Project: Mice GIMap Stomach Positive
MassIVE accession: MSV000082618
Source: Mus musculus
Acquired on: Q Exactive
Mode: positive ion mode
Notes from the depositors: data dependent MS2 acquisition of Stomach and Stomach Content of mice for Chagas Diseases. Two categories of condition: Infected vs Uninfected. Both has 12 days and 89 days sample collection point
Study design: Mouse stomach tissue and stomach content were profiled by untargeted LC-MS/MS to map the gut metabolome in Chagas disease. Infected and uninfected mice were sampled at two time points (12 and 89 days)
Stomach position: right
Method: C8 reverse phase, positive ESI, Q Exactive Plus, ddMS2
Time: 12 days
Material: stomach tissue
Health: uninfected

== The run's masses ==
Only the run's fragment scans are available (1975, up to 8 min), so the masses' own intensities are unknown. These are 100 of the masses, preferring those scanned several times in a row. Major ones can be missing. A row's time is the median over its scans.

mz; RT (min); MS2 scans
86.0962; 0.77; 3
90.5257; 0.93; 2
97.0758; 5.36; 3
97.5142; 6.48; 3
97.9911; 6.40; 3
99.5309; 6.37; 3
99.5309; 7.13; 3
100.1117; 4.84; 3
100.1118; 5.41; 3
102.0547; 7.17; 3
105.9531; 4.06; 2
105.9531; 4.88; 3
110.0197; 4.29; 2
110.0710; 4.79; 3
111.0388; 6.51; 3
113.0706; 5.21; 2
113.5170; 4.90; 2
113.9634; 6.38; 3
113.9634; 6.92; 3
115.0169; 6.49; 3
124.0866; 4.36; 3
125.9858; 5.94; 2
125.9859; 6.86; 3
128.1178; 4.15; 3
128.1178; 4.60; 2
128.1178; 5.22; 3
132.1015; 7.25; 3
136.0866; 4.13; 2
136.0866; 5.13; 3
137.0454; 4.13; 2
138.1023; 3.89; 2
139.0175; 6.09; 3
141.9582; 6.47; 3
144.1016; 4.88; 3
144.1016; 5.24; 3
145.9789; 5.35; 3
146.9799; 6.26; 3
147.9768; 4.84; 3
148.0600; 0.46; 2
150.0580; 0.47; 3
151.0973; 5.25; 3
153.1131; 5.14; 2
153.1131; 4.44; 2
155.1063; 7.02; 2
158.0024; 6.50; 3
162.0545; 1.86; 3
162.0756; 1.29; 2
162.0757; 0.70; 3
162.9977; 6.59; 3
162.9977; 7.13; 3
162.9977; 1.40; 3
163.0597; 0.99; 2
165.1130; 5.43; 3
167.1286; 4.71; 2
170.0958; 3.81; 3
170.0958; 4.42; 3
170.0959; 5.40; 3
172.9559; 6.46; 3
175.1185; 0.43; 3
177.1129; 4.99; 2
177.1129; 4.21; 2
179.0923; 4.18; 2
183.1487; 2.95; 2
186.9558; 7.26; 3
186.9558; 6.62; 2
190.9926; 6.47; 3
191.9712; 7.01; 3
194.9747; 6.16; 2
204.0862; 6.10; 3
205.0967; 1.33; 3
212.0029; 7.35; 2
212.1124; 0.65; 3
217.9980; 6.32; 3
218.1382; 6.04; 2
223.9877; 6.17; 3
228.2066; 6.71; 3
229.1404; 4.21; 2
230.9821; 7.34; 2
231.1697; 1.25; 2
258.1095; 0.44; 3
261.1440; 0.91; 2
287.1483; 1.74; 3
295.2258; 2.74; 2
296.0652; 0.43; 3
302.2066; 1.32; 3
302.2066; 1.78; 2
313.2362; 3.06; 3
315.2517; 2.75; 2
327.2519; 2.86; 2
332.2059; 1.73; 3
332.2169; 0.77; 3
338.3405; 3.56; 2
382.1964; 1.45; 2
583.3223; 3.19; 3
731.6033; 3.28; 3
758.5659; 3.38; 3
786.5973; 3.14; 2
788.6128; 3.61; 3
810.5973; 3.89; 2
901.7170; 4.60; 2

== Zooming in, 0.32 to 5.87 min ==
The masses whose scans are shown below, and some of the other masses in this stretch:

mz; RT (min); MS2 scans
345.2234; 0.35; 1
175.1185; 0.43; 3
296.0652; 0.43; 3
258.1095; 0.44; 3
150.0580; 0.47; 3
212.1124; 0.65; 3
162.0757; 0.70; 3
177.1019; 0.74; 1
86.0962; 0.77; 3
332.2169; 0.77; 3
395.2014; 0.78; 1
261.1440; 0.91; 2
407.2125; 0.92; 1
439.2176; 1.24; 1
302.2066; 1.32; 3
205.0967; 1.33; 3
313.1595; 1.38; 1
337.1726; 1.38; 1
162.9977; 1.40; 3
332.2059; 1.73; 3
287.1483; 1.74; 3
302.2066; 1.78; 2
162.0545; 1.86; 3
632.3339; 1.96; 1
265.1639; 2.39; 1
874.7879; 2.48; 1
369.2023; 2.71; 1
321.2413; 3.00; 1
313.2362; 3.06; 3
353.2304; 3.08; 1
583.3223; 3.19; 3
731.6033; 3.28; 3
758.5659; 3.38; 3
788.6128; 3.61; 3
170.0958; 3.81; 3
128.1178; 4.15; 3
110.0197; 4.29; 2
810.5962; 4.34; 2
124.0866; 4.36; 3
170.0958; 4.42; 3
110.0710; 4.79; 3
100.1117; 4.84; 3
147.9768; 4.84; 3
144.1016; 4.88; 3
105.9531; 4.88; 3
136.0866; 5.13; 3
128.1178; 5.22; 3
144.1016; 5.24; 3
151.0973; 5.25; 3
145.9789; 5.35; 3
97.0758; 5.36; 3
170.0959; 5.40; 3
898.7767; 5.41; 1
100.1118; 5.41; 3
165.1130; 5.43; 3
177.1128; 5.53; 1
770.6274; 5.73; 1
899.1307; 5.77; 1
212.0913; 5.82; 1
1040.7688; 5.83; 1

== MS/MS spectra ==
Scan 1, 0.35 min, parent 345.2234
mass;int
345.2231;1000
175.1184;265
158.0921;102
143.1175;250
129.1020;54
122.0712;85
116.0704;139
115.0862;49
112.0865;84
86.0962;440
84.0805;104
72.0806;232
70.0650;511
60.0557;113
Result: Tentatively Gly-Ile-Arg, CCC(C)C(NC(=O)CN)C(=O)NC(CCCN=C(N)N)C(=O)O or a related isomer (C14H28N6O4, [M+H]+). Likely class: Polypeptides.
Peaks:
345.2231: C14H29N6O4+ precursor
175.1184: C6H15N4O2+
158.0921: C6H12N3O2+
143.1175: C7H15N2O+
129.1020: C6H13N2O+
122.0712: C6H8N3+
116.0704: C5H10NO2+
115.0862: C5H11N2O+
112.0865: C5H10N3+
86.0962: C5H12N+
84.0805: C5H10N+
72.0806: C4H10N+
70.0650: C4H8N+

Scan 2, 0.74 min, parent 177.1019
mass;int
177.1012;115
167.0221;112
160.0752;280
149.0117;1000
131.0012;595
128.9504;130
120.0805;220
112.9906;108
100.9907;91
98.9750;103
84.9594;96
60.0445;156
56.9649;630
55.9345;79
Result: Best ion formula, uncertain: C10H13N2O+. Much of the strong signal is not assigned to this ion.

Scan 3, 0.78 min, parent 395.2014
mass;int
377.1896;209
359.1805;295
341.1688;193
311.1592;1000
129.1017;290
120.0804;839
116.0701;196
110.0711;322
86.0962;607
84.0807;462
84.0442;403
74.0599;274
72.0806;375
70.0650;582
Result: Ion C16H31N2O9+, likely [M+H]+ of C16H30N2O9; structure open.
Peaks:
377.1896: C16H29N2O8+
359.1805: C16H27N2O7+
341.1688: C16H25N2O6+
311.1592: C15H23N2O5+
129.1017: C6H13N2O+
120.0804: C8H10N+
116.0701: C5H10NO2+
86.0962: C5H12N+
84.0807: C5H10N+
84.0442: C4H6NO+
74.0599: C3H8NO+
72.0806: C4H10N+
70.0650: C4H8N+

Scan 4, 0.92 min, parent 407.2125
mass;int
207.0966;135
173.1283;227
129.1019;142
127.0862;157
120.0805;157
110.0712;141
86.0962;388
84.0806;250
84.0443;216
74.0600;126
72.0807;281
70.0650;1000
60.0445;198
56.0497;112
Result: Ion C16H31N4O8+, likely [M+H]+ of C16H30N4O8; structure open. Likely class: Polypeptides.
Possible structures for C16H30N4O8 [M+H]+ (probability):
CC(C)CC(NC(=O)C(N)CO)C(=O)NC(CO)C(=O)NC(C(=O)O)C(C)O (in silico) 12%
something else 88%
Peaks:
207.0966: C7H15N2O5+
173.1283: C8H17N2O2+
129.1019: C6H13N2O+
127.0862: C6H11N2O+
120.0805: C8H10N+
110.0712: C5H8N3+
86.0962: C5H12N+
84.0806: C5H10N+
84.0443: C4H6NO+
74.0600: C3H8NO+
72.0807: C4H10N+
70.0650: C4H8N+
60.0445: C2H6NO+
56.0497: C3H6N+

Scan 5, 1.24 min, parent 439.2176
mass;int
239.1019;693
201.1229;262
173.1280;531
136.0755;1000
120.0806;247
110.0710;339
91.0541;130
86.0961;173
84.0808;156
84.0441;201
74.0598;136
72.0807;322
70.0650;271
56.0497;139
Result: Candidate ion formulas, none certain: C20H31N4O7+, score 0.42. Fragments with one fitting formula: 173.1280 C8H17N2O2+, 136.0755 C8H10NO+, 120.0806 C8H10N+, 110.0710 C5H8N3+, 91.0541 C7H7+, 86.0961 C5H12N+, 84.0808 C5H10N+, 84.0441 C4H6NO+, 74.0598 C3H8NO+, 72.0807 C4H10N+, 70.0650 C4H8N+, 56.0497 C3H6N+.

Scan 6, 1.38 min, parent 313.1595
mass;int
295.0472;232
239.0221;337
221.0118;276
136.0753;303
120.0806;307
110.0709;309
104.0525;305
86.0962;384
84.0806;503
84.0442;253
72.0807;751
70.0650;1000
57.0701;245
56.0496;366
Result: Candidate ion formulas, none certain: C11H25N2O8+, score 0.23. Fragments with one fitting formula: 136.0753 C8H10NO+, 120.0806 C8H10N+, 110.0709 C5H8N3+, 86.0962 C5H12N+, 84.0806 C5H10N+, 84.0442 C4H6NO+, 72.0807 C4H10N+, 70.0650 C4H8N+, 57.0701 C4H9+, 56.0496 C3H6N+.

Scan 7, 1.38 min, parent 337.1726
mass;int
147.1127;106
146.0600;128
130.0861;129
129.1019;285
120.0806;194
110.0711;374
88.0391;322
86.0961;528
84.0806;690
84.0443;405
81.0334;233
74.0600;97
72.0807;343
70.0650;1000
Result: Best ion formula, uncertain: C15H26N2NaO5+. Another ion of the same compound would help confirm this.
Peaks:
147.1127: C6H15N2O2+
146.0600: C9H8NO+
130.0861: C6H12NO2+
129.1019: C6H13N2O+
120.0806: C8H10N+
88.0391: C3H6NO2+
86.0961: C5H12N+
84.0806: C5H10N+
84.0443: C4H6NO+
81.0334: C5H5O+
74.0600: C3H8NO+
72.0807: C4H10N+
70.0650: C4H8N+

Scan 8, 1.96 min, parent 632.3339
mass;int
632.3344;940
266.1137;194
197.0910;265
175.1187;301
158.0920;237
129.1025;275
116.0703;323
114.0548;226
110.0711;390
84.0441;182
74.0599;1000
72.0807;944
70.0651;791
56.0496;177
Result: Fragments with one fitting formula: 158.0920 C6H12N3O2+, 129.1025 C6H13N2O+, 116.0703 C5H10NO2+, 114.0548 C5H8NO2+, 110.0711 C5H8N3+, 84.0441 C4H6NO+, 74.0599 C3H8NO+, 72.0807 C4H10N+, 70.0651 C4H8N+, 56.0496 C3H6N+.

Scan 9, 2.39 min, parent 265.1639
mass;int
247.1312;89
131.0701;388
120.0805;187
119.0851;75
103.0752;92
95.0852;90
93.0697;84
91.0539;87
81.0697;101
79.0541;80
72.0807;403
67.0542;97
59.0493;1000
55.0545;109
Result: Fragments with one fitting formula: 131.0701 C6H11O3+, 120.0805 C8H10N+, 103.0752 C5H11O2+, 79.0541 C6H7+, 72.0807 C4H10N+, 67.0542 C5H7+, 59.0493 C3H7O+, 55.0545 C4H7+.

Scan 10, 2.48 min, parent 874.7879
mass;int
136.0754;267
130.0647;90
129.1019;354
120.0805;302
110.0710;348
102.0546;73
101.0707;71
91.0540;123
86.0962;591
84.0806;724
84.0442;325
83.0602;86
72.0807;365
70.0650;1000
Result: Fragments with one fitting formula: 136.0754 C8H10NO+, 130.0647 C9H8N+, 129.1019 C6H13N2O+, 120.0805 C8H10N+, 110.0710 C5H8N3+, 102.0546 C4H8NO2+, 101.0707 C4H9N2O+, 91.0540 C7H7+, 86.0962 C5H12N+, 84.0806 C5H10N+, 84.0442 C4H6NO+, 83.0602 C4H7N2+, 72.0807 C4H10N+, 70.0650 C4H8N+.

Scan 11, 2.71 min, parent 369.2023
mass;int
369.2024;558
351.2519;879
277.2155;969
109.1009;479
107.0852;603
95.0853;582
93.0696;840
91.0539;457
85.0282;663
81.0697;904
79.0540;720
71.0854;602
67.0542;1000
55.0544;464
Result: Best ion formula, uncertain: C21H30NaO4+.
Peaks:
369.2024: C21H30NaO4+ precursor
277.2155: C18H29O2+
109.1009: C8H13+
107.0852: C8H11+
95.0853: C7H11+
93.0696: C7H9+
91.0539: C7H7+
85.0282: C4H5O2+
81.0697: C6H9+
79.0540: C6H7+
71.0854: C5H11+
67.0542: C5H7+
55.0544: C4H7+

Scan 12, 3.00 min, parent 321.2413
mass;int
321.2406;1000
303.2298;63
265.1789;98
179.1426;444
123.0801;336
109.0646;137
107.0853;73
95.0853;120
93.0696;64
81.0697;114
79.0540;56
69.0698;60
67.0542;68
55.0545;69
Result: Tentatively the lipid FA 20:4;O (C20H32O3, [M+H]+).
Peaks:
321.2406: C20H33O3+ precursor
265.1789: C16H25O3+
179.1426: C12H19O+
123.0801: C8H11O+
109.0646: C7H9O+
107.0853: C8H11+
95.0853: C7H11+
93.0696: C7H9+
81.0697: C6H9+
79.0540: C6H7+
69.0698: C5H9+
67.0542: C5H7+
55.0545: C4H7+

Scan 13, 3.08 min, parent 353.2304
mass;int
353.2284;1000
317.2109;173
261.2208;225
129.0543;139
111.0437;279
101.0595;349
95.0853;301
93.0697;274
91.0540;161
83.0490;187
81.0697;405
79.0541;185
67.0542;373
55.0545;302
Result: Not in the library, but it fragments like FA 20:4;O offset by +31.9898 = +O2. That gives C20H32O5 ([M+H]+). The link is tentative.
Peaks:
353.2284: C20H33O5+ precursor
317.2109: C20H29O3+
129.0543: C6H9O3+
111.0437: C6H7O2+
101.0595: C5H9O2+
95.0853: C7H11+
93.0697: C7H9+
91.0540: C7H7+
83.0490: C5H7O+
81.0697: C6H9+
79.0541: C6H7+
67.0542: C5H7+
55.0545: C4H7+

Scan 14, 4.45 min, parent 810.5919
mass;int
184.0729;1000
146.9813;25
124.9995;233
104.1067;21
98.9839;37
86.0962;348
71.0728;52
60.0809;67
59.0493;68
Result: Best ion formula, uncertain: C44H86NNaO8P+. Another ion of the same compound would help confirm this.
Peaks:
86.0962: C5H12N+
60.0809: C3H10N+
59.0493: C3H7O+

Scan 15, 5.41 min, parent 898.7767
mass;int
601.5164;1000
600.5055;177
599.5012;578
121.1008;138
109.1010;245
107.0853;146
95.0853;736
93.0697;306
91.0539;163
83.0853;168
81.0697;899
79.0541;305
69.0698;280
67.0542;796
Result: Best ion formula, uncertain: C57H102NO6+.

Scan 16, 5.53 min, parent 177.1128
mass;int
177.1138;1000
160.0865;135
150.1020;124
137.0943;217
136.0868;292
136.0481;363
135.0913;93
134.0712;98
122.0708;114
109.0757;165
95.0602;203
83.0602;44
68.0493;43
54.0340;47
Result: Ion formula C9H13N4+; adduct and structure open.
Peaks:
177.1138: C9H13N4+ precursor
160.0865: C9H10N3+
150.1020: C8H12N3+
137.0943: C7H11N3+•
136.0868: C7H10N3+
135.0913: C8H11N2+
134.0712: C7H8N3+
122.0708: C6H8N3+
109.0757: C6H9N2+
95.0602: C5H7N2+
83.0602: C4H7N2+
68.0493: C4H6N+
54.0340: C3H4N+

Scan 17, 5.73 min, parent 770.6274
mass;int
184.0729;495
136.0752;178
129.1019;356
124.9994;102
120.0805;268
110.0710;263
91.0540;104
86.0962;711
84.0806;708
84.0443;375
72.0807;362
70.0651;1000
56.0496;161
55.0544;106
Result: Fragments with one fitting formula: 136.0752 C8H10NO+, 129.1019 C6H13N2O+, 120.0805 C8H10N+, 110.0710 C5H8N3+, 91.0540 C7H7+, 86.0962 C5H12N+, 84.0806 C5H10N+, 84.0443 C4H6NO+, 72.0807 C4H10N+, 70.0651 C4H8N+, 56.0496 C3H6N+, 55.0544 C4H7+.

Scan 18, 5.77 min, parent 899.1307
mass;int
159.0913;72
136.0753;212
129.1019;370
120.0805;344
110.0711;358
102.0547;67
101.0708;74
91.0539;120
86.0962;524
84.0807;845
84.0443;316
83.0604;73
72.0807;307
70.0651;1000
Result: Fragments with one fitting formula: 159.0913 C10H11N2+, 136.0753 C8H10NO+, 129.1019 C6H13N2O+, 120.0805 C8H10N+, 110.0711 C5H8N3+, 102.0547 C4H8NO2+, 101.0708 C4H9N2O+, 91.0539 C7H7+, 86.0962 C5H12N+, 84.0807 C5H10N+, 84.0443 C4H6NO+, 83.0604 C4H7N2+, 72.0807 C4H10N+, 70.0651 C4H8N+.

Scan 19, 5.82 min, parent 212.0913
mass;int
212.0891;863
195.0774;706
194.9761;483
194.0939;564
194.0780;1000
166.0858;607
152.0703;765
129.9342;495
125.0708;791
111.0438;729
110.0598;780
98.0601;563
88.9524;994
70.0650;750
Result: Best ion formula, uncertain: C10H14NO4+.
Possible structures for C10H13NO4 [M+H]+ (probability):
Farinomalein, CC(C)C1=CC(=O)N(CCC(=O)O)C1=O 15%
something else 85%
Peaks:
212.0891: C10H14NO4+ precursor
166.0858: C9H12NO2+
152.0703: C8H10NO2+
111.0438: C6H7O2+
110.0598: C6H8NO+
98.0601: C5H8NO+
70.0650: C4H8N+

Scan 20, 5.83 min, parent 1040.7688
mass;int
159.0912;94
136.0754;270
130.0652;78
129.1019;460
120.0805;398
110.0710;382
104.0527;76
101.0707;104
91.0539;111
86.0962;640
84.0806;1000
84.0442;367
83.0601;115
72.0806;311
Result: Fragments with one fitting formula: 159.0912 C10H11N2+, 136.0754 C8H10NO+, 130.0652 C9H8N+, 129.1019 C6H13N2O+, 120.0805 C8H10N+, 110.0710 C5H8N3+, 101.0707 C4H9N2O+, 91.0539 C7H7+, 86.0962 C5H12N+, 84.0806 C5H10N+, 84.0442 C4H6NO+, 83.0601 C4H7N2+, 72.0806 C4H10N+.

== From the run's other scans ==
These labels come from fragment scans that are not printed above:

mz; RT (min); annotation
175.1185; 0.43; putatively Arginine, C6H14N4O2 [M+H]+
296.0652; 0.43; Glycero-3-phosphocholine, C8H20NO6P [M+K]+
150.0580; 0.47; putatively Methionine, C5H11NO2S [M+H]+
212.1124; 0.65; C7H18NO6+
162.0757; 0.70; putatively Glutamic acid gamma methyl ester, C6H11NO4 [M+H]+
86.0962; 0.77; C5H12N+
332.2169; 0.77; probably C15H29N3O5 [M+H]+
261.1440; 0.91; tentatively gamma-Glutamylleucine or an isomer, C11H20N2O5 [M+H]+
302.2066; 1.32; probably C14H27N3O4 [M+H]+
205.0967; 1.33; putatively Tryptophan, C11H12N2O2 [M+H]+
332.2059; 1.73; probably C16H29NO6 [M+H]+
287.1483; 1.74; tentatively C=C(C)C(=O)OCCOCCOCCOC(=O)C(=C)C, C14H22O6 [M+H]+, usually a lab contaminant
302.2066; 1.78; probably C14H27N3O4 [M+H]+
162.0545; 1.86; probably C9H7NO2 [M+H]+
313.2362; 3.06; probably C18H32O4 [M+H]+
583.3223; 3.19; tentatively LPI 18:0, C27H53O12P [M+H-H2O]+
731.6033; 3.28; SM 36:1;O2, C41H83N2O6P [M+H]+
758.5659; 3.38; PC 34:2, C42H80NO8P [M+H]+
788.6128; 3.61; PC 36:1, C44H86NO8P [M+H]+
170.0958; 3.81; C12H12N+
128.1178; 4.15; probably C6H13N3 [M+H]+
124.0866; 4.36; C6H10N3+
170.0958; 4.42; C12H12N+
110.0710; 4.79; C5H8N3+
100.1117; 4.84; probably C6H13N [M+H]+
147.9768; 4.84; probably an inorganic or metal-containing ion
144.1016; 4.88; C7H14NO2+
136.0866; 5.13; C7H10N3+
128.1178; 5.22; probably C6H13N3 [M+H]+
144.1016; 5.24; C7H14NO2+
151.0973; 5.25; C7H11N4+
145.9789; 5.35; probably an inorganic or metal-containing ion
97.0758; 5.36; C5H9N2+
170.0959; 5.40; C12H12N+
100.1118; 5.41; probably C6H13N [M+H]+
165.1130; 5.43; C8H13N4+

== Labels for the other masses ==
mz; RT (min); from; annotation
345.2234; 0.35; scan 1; tentatively Gly-Ile-Arg or an isomer, C14H28N6O4 [M+H]+
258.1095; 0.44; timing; probably [M+H]+ of the molecule that gives 296.0652 (Glycero-3-phosphocholine)
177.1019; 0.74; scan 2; tentatively C10H13N2O+ (the spectrum may be mixed)
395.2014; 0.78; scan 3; probably C16H30N2O9 [M+H]+
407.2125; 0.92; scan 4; probably C16H30N4O8 [M+H]+
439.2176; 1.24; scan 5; unknown
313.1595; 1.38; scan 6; unknown
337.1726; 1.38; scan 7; tentatively C15H26N2NaO5+
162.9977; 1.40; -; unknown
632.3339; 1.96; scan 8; unknown
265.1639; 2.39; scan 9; unknown
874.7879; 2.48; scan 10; unknown
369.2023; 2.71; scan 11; tentatively C21H30NaO4+
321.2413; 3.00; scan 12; tentatively FA 20:4;O, C20H32O3 [M+H]+
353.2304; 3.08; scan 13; probably C20H32O5 [M+H]+
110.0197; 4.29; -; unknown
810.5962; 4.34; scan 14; tentatively C44H86NNaO8P+
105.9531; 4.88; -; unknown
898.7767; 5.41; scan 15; perhaps an isotope peak of C57H102NO6+
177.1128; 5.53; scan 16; C9H13N4+
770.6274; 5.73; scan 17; unknown
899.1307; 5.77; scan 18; unknown
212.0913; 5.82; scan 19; tentatively C10H14NO4+
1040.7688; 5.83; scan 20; unknown

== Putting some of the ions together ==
- At 0.43 min, 2 masses probably come from one molecule, Glycero-3-phosphocholine (C8H20NO6P): 296.0652 [M+K]+ and 258.1095 [M+H]+.